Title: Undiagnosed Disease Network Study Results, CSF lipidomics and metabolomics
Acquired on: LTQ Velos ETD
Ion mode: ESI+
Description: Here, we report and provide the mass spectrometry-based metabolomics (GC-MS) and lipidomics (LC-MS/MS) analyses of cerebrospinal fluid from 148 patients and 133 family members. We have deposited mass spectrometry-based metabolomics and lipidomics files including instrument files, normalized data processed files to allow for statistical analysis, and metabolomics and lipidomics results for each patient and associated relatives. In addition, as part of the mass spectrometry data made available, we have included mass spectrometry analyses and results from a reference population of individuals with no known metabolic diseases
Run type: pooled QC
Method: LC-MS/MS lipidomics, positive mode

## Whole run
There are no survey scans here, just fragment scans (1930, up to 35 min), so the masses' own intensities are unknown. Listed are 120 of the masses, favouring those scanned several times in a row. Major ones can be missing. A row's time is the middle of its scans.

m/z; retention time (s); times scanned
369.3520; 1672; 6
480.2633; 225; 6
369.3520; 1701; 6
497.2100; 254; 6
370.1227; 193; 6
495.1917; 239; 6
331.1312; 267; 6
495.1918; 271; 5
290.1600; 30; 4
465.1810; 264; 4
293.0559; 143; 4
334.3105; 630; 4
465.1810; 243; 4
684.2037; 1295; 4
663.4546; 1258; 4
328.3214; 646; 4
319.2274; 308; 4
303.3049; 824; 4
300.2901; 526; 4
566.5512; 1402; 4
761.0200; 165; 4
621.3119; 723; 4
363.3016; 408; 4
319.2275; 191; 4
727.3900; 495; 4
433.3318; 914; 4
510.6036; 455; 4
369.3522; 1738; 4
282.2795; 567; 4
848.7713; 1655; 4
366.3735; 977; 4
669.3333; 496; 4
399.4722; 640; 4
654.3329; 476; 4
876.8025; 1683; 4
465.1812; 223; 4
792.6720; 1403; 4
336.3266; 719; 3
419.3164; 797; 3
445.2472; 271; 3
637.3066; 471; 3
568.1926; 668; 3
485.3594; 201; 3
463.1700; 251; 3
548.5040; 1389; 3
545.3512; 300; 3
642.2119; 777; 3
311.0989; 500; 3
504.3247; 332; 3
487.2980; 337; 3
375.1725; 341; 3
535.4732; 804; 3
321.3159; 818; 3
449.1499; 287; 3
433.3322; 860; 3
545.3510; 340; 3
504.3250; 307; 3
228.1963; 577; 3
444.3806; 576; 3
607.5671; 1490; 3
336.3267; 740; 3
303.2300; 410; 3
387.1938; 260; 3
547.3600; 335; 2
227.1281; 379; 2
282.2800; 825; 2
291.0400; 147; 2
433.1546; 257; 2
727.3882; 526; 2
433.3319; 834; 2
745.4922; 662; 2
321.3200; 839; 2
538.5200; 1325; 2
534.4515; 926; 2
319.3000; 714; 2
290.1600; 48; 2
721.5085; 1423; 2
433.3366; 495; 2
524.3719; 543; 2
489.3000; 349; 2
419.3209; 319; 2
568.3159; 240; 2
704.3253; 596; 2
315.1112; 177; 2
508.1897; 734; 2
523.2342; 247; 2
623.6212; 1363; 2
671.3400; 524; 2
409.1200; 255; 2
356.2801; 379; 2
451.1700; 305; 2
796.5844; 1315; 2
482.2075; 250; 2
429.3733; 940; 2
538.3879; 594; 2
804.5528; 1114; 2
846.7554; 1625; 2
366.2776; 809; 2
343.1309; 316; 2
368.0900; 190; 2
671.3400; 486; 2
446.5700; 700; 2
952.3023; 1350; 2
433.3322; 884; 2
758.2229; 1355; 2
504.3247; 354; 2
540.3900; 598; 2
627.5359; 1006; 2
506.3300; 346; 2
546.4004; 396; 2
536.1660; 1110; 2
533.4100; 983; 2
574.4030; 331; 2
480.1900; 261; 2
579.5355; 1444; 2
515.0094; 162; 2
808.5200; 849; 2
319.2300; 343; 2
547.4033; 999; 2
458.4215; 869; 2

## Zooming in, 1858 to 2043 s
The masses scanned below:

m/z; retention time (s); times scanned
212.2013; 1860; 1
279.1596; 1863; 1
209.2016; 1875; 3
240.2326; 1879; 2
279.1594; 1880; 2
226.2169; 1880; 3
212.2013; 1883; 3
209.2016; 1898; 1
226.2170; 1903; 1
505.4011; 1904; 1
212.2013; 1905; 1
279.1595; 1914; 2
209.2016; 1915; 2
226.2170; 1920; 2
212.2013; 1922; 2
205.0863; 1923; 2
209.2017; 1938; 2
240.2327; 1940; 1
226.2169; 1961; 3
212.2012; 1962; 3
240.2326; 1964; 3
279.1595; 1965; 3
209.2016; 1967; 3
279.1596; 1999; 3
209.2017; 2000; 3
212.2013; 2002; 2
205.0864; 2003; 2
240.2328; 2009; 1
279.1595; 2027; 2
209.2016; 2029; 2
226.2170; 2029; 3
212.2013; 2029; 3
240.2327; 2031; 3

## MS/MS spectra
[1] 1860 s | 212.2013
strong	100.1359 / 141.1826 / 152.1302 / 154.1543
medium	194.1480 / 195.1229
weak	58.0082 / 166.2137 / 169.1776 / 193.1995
Best ion formula, uncertain: C13H26NO+. This scan alone may not settle the call.

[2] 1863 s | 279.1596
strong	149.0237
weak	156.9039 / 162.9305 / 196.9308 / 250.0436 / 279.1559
Ion C16H23O4+, likely [M+H]+ of C16H22O4; structure open. Likely class: Benzene and substituted derivatives.
Peak assignments: m/z 149.0237 C8H5O3+
Chance of each structure for C16H22O4 [M+H]+: Dibutyl phthalate, CCCCOC(=O)c1ccccc1C(=O)OCCCC 0.30; Diisobutyl phthalate, CC(C)COC(=O)c1ccccc1C(=O)OCC(C)C 0.07; Octyl hydrogen phthalate, CCCCCCCCOC(=O)c1ccccc1C(=O)O 0.07; other 0.56

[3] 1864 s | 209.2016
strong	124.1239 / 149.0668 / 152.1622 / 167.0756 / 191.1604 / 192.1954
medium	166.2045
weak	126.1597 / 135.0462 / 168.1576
Reads as siloxane background ion. This scan alone may not settle the call.

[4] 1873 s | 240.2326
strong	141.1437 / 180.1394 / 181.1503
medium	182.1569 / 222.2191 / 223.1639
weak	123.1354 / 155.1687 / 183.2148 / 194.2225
Best ion formula, uncertain: C15H30NO+. This scan alone may not settle the call.

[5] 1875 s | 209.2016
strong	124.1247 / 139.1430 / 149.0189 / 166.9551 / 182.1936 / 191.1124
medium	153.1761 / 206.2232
Reads as siloxane background ion. This scan alone may not settle the call.

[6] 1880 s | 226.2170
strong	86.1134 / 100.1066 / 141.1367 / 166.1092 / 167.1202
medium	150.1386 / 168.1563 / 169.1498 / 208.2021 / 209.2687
Best ion formula, uncertain: C14H28NO+. This scan alone may not settle the call. Much of the strong signal is not assigned to this ion.

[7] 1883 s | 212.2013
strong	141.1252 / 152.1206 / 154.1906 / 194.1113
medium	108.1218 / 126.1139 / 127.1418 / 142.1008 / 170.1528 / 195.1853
Best ion formula, uncertain: C13H26NO+.

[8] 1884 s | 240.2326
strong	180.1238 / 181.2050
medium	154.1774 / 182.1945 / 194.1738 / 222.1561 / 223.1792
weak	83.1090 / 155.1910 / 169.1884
Best ion formula, uncertain: C15H30NO+. This scan alone may not settle the call.

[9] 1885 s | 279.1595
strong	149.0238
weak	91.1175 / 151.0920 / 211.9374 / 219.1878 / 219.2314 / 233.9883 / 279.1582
Ion C16H23O4+, likely [M+H]+ of C16H22O4; structure open. Likely class: Benzene and substituted derivatives.
Peak assignments: m/z 279.1582 C16H23O4+ (precursor); m/z 149.0238 C8H5O3+

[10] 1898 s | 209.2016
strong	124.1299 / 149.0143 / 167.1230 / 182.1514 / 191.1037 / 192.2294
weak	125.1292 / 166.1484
Best ion formula, uncertain: C13H25N2+. This scan alone may not settle the call.

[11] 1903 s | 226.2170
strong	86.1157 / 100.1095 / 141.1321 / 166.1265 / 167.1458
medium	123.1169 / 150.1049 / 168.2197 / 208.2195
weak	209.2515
Best ion formula, uncertain: C14H28NO+. This scan alone may not settle the call. Much of the strong signal is not assigned to this ion.

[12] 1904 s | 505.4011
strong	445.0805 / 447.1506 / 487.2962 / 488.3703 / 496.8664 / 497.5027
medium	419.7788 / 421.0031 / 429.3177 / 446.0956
Best ion formula, uncertain: C30H53N2O4+. This scan alone may not settle the call.

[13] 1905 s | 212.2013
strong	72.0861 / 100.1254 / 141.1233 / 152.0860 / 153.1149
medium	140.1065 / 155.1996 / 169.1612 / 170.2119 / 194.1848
Best ion formula, uncertain: C13H26NO+.

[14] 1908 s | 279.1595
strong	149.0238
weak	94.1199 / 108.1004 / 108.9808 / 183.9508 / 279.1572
Ion C16H23O4+, likely [M+H]+ of C16H22O4; structure open. Likely class: Benzene and substituted derivatives.
Peak assignments: m/z 279.1572 C16H23O4+ (precursor); m/z 149.0238 C8H5O3+
Chance of each structure for C16H22O4 [M+H]+: Dibutyl phthalate, CCCCOC(=O)c1ccccc1C(=O)OCCCC 0.30; Octyl hydrogen phthalate, CCCCCCCCOC(=O)c1ccccc1C(=O)O 0.07; Diisobutyl phthalate, CC(C)COC(=O)c1ccccc1C(=O)OCC(C)C 0.07; other 0.56

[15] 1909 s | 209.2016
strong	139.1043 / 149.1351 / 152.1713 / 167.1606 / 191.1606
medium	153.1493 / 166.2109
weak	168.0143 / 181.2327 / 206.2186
Best ion formula, uncertain: C13H25N2+. This scan alone may not settle the call.

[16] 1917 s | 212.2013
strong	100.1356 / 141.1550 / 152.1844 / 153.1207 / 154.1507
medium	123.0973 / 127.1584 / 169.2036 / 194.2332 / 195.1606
Best ion formula, uncertain: C13H26NO+. This scan alone may not settle the call. Much of the strong signal is not assigned to this ion.

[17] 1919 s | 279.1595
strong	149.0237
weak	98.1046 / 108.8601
Ion C16H23O4+, likely [M+H]+ of C16H22O4; structure open. Likely class: Benzene and substituted derivatives.
Peak assignments: m/z 149.0237 C8H5O3+
Chance of each structure for C16H22O4 [M+H]+: Dibutyl phthalate, CCCCOC(=O)c1ccccc1C(=O)OCCCC 0.30; Diisobutyl phthalate, CC(C)COC(=O)c1ccccc1C(=O)OCC(C)C 0.05; Octyl hydrogen phthalate, CCCCCCCCOC(=O)c1ccccc1C(=O)O 0.05; other 0.60

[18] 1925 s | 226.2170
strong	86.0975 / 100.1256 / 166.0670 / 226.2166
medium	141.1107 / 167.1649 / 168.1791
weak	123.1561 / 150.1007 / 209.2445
Best ion formula, uncertain: C14H28NO+.

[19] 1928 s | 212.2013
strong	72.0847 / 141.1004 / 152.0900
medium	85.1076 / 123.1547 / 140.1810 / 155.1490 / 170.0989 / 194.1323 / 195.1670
Best ion formula, uncertain: C13H26NO+. This scan alone may not settle the call.

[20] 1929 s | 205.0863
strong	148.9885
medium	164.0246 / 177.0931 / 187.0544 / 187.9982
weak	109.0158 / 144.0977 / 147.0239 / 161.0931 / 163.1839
The ion is C12H13O3+. This scan alone may not settle the call. Much of the strong signal is not assigned to this ion.

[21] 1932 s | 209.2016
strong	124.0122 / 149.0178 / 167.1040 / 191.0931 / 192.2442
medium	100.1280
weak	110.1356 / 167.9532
Best ion formula, uncertain: C13H25N2+. This scan alone may not settle the call.

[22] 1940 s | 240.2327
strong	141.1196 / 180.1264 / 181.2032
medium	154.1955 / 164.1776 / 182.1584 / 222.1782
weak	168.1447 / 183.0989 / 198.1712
Best ion formula, uncertain: C15H30NO+. This scan alone may not settle the call.

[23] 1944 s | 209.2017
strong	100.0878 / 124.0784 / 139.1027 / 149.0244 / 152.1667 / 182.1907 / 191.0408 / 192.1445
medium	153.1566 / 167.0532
Best ion formula, uncertain: C13H25N2+.

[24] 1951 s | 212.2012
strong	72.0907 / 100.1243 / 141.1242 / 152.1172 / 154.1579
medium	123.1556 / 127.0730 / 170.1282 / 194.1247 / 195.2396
Best ion formula, uncertain: C13H26NO+.

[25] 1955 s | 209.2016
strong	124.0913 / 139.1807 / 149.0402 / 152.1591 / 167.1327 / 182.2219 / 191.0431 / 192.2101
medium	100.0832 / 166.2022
Reads as siloxane background ion. This scan alone may not settle the call.

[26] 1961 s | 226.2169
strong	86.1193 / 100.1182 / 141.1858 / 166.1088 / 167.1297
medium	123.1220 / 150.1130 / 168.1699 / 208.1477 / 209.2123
No formula scored well. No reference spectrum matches.

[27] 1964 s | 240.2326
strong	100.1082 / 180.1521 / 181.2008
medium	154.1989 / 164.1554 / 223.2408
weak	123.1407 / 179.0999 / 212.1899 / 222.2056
Best ion formula, uncertain: C15H30NO+. This scan alone may not settle the call.

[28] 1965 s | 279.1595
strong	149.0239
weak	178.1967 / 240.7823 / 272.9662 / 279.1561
Ion C16H23O4+, likely [M+H]+ of C16H22O4; structure open. Likely class: Benzene and substituted derivatives.
Peak assignments: m/z 149.0239 C8H5O3+
Chance of each structure for C16H22O4 [M+H]+: Dibutyl phthalate, CCCCOC(=O)c1ccccc1C(=O)OCCCC 0.30; Diisobutyl phthalate, CC(C)COC(=O)c1ccccc1C(=O)OCC(C)C 0.06; Octyl hydrogen phthalate, CCCCCCCCOC(=O)c1ccccc1C(=O)O 0.06; other 0.58

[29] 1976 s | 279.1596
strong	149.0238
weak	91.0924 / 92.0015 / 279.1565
Ion C16H23O4+, likely [M+H]+ of C16H22O4; structure open. Likely class: Benzene and substituted derivatives.
Peak assignments: m/z 279.1565 C16H23O4+ (precursor); m/z 149.0238 C8H5O3+
Chance of each structure for C16H22O4 [M+H]+: Dibutyl phthalate, CCCCOC(=O)c1ccccc1C(=O)OCCCC 0.30; Diisobutyl phthalate, CC(C)COC(=O)c1ccccc1C(=O)OCC(C)C 0.07; Octyl hydrogen phthalate, CCCCCCCCOC(=O)c1ccccc1C(=O)O 0.06; other 0.57

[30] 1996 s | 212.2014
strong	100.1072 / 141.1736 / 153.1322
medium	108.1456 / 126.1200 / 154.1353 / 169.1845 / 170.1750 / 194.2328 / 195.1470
Best ion formula, uncertain: C13H26NO+. This scan alone may not settle the call.

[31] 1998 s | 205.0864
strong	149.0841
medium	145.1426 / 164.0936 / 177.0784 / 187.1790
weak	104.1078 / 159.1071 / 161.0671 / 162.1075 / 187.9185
Best ion formula, uncertain: C12H13O3+. This scan alone may not settle the call. Much of the strong signal is not assigned to this ion.

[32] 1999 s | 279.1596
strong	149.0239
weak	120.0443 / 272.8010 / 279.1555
Ion C16H23O4+, likely [M+H]+ of C16H22O4; structure open.
Peak assignments: m/z 149.0239 C8H5O3+
Chance of each structure for C16H22O4 [M+H]+: Dibutyl phthalate, CCCCOC(=O)c1ccccc1C(=O)OCCCC 0.30; Diisobutyl phthalate, CC(C)COC(=O)c1ccccc1C(=O)OCC(C)C 0.07; Octyl hydrogen phthalate, CCCCCCCCOC(=O)c1ccccc1C(=O)O 0.06; other 0.57

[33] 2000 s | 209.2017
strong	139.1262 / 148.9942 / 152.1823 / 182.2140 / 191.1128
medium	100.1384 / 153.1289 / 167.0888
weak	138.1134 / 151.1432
Best ion formula, uncertain: C13H25N2+. This scan alone may not settle the call.

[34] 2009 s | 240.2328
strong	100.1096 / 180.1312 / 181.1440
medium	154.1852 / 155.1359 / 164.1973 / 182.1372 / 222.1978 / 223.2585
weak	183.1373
Best ion formula, uncertain: C15H30NO+. This scan alone may not settle the call.

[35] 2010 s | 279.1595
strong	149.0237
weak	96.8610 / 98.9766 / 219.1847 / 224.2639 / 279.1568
Ion C16H23O4+, likely [M+H]+ of C16H22O4; structure open. Likely class: Benzene and substituted derivatives.
Peak assignments: m/z 279.1568 C16H23O4+ (precursor); m/z 149.0237 C8H5O3+
Chance of each structure for C16H22O4 [M+H]+: Dibutyl phthalate, CCCCOC(=O)c1ccccc1C(=O)OCCCC 0.30; Diisobutyl phthalate, CC(C)COC(=O)c1ccccc1C(=O)OCC(C)C 0.07; Octyl hydrogen phthalate, CCCCCCCCOC(=O)c1ccccc1C(=O)O 0.07; other 0.56

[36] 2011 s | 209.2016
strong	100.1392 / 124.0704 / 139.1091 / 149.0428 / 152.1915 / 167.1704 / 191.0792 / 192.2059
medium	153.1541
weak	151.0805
Best ion formula, uncertain: C13H25N2+. This scan alone may not settle the call.

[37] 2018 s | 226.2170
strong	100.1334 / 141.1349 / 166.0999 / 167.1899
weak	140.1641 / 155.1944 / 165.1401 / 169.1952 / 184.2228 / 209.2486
Best ion formula, uncertain: C14H28NO+. This scan alone may not settle the call.

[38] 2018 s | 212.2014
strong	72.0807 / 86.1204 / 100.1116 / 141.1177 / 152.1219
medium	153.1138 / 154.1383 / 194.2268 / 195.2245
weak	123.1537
Small ions: 72.0807 C4H10N+. No formula scored well. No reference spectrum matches.

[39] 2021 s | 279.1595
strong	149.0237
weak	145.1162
Ion C16H23O4+, likely [M+H]+ of C16H22O4; structure open. Likely class: Benzene and substituted derivatives. This scan alone may not settle the call.
Peak assignments: m/z 149.0237 C8H5O3+
Chance of each structure for C16H22O4 [M+H]+: Dibutyl phthalate, CCCCOC(=O)c1ccccc1C(=O)OCCCC 0.31; Diisobutyl phthalate, CC(C)COC(=O)c1ccccc1C(=O)OCC(C)C 0.06; Octyl hydrogen phthalate, CCCCCCCCOC(=O)c1ccccc1C(=O)O 0.06; other 0.57

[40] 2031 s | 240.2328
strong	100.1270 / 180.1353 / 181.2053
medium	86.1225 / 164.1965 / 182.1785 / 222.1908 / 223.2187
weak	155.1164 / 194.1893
Best ion formula, uncertain: C15H30NO+. This scan alone may not settle the call.

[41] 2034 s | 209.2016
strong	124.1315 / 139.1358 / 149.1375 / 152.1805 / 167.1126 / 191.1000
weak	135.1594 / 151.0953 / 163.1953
Reads as siloxane background ion. This scan alone may not settle the call.

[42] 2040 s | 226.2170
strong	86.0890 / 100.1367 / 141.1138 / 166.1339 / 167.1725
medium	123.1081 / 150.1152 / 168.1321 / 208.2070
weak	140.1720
Precursor loses H2O to 208.2070. No formula scored well. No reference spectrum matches.

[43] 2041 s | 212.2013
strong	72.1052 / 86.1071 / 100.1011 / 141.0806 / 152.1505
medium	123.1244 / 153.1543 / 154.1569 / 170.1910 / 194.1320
Best ion formula, uncertain: C13H26NO+. This scan alone may not settle the call. Much of the strong signal is not assigned to this ion.

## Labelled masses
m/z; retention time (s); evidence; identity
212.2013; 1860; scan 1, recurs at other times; tentatively C13H26NO+ (perhaps background, or a peak's tail)
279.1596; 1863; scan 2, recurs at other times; probably C16H22O4 [M+H]+ (perhaps background, or a peak's tail)
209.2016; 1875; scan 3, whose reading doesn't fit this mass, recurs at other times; not assigned (perhaps background, or a peak's tail)
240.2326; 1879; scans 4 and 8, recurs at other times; tentatively C15H30NO+ (perhaps background, or a peak's tail)
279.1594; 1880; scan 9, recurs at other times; probably C16H22O4 [M+H]+ (perhaps background, or a peak's tail)
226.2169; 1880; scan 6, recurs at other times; tentatively C14H28NO+ (the spectrum may be mixed) (perhaps background, or a peak's tail)
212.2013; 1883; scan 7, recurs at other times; tentatively C13H26NO+ (perhaps background, or a peak's tail)
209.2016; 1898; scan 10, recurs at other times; tentatively C13H25N2+ (perhaps background, or a peak's tail)
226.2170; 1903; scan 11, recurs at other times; tentatively C14H28NO+ (the spectrum may be mixed) (perhaps background, or a peak's tail)
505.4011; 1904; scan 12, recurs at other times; tentatively C30H53N2O4+ (perhaps background, or a peak's tail)
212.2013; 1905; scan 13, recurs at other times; tentatively C13H26NO+ (perhaps background, or a peak's tail)
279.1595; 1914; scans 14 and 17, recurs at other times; probably C16H22O4 [M+H]+ (perhaps background, or a peak's tail)
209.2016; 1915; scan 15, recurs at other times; tentatively C13H25N2+ (perhaps background, or a peak's tail)
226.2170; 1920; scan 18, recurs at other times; tentatively C14H28NO+ (perhaps background, or a peak's tail)
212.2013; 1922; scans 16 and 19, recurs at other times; tentatively C13H26NO+ (the spectrum may be mixed) (perhaps background, or a peak's tail)
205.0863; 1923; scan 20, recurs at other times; probably C12H13O3+ (the spectrum may be mixed) (perhaps background, or a peak's tail)
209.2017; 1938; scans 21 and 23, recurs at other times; tentatively C13H25N2+ (perhaps background, or a peak's tail)
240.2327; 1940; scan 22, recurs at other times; tentatively C15H30NO+ (perhaps background, or a peak's tail)
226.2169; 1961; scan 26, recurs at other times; not assigned (perhaps background, or a peak's tail)
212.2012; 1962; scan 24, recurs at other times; tentatively C13H26NO+ (perhaps background, or a peak's tail)
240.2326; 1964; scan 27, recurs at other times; tentatively C15H30NO+ (perhaps background, or a peak's tail)
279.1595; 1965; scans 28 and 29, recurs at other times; probably C16H22O4 [M+H]+ (perhaps background, or a peak's tail)
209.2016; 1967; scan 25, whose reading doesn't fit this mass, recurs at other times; not assigned (perhaps background, or a peak's tail)
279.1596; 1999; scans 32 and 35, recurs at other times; probably C16H22O4 [M+H]+ (perhaps background, or a peak's tail)
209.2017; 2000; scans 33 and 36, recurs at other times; tentatively C13H25N2+ (perhaps background, or a peak's tail)
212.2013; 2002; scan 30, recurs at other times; tentatively C13H26NO+ (perhaps background, or a peak's tail)
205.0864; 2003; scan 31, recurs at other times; tentatively C12H13O3+ (the spectrum may be mixed) (perhaps background, or a peak's tail)
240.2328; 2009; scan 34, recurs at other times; tentatively C15H30NO+ (perhaps background, or a peak's tail)
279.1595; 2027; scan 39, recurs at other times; probably C16H22O4 [M+H]+ (perhaps background, or a peak's tail)
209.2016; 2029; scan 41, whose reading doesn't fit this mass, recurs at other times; not assigned (perhaps background, or a peak's tail)
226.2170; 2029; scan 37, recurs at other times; tentatively C14H28NO+ (perhaps background, or a peak's tail)
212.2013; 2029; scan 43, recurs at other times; tentatively C13H26NO+ (the spectrum may be mixed) (perhaps background, or a peak's tail)
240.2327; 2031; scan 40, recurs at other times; tentatively C15H30NO+ (perhaps background, or a peak's tail)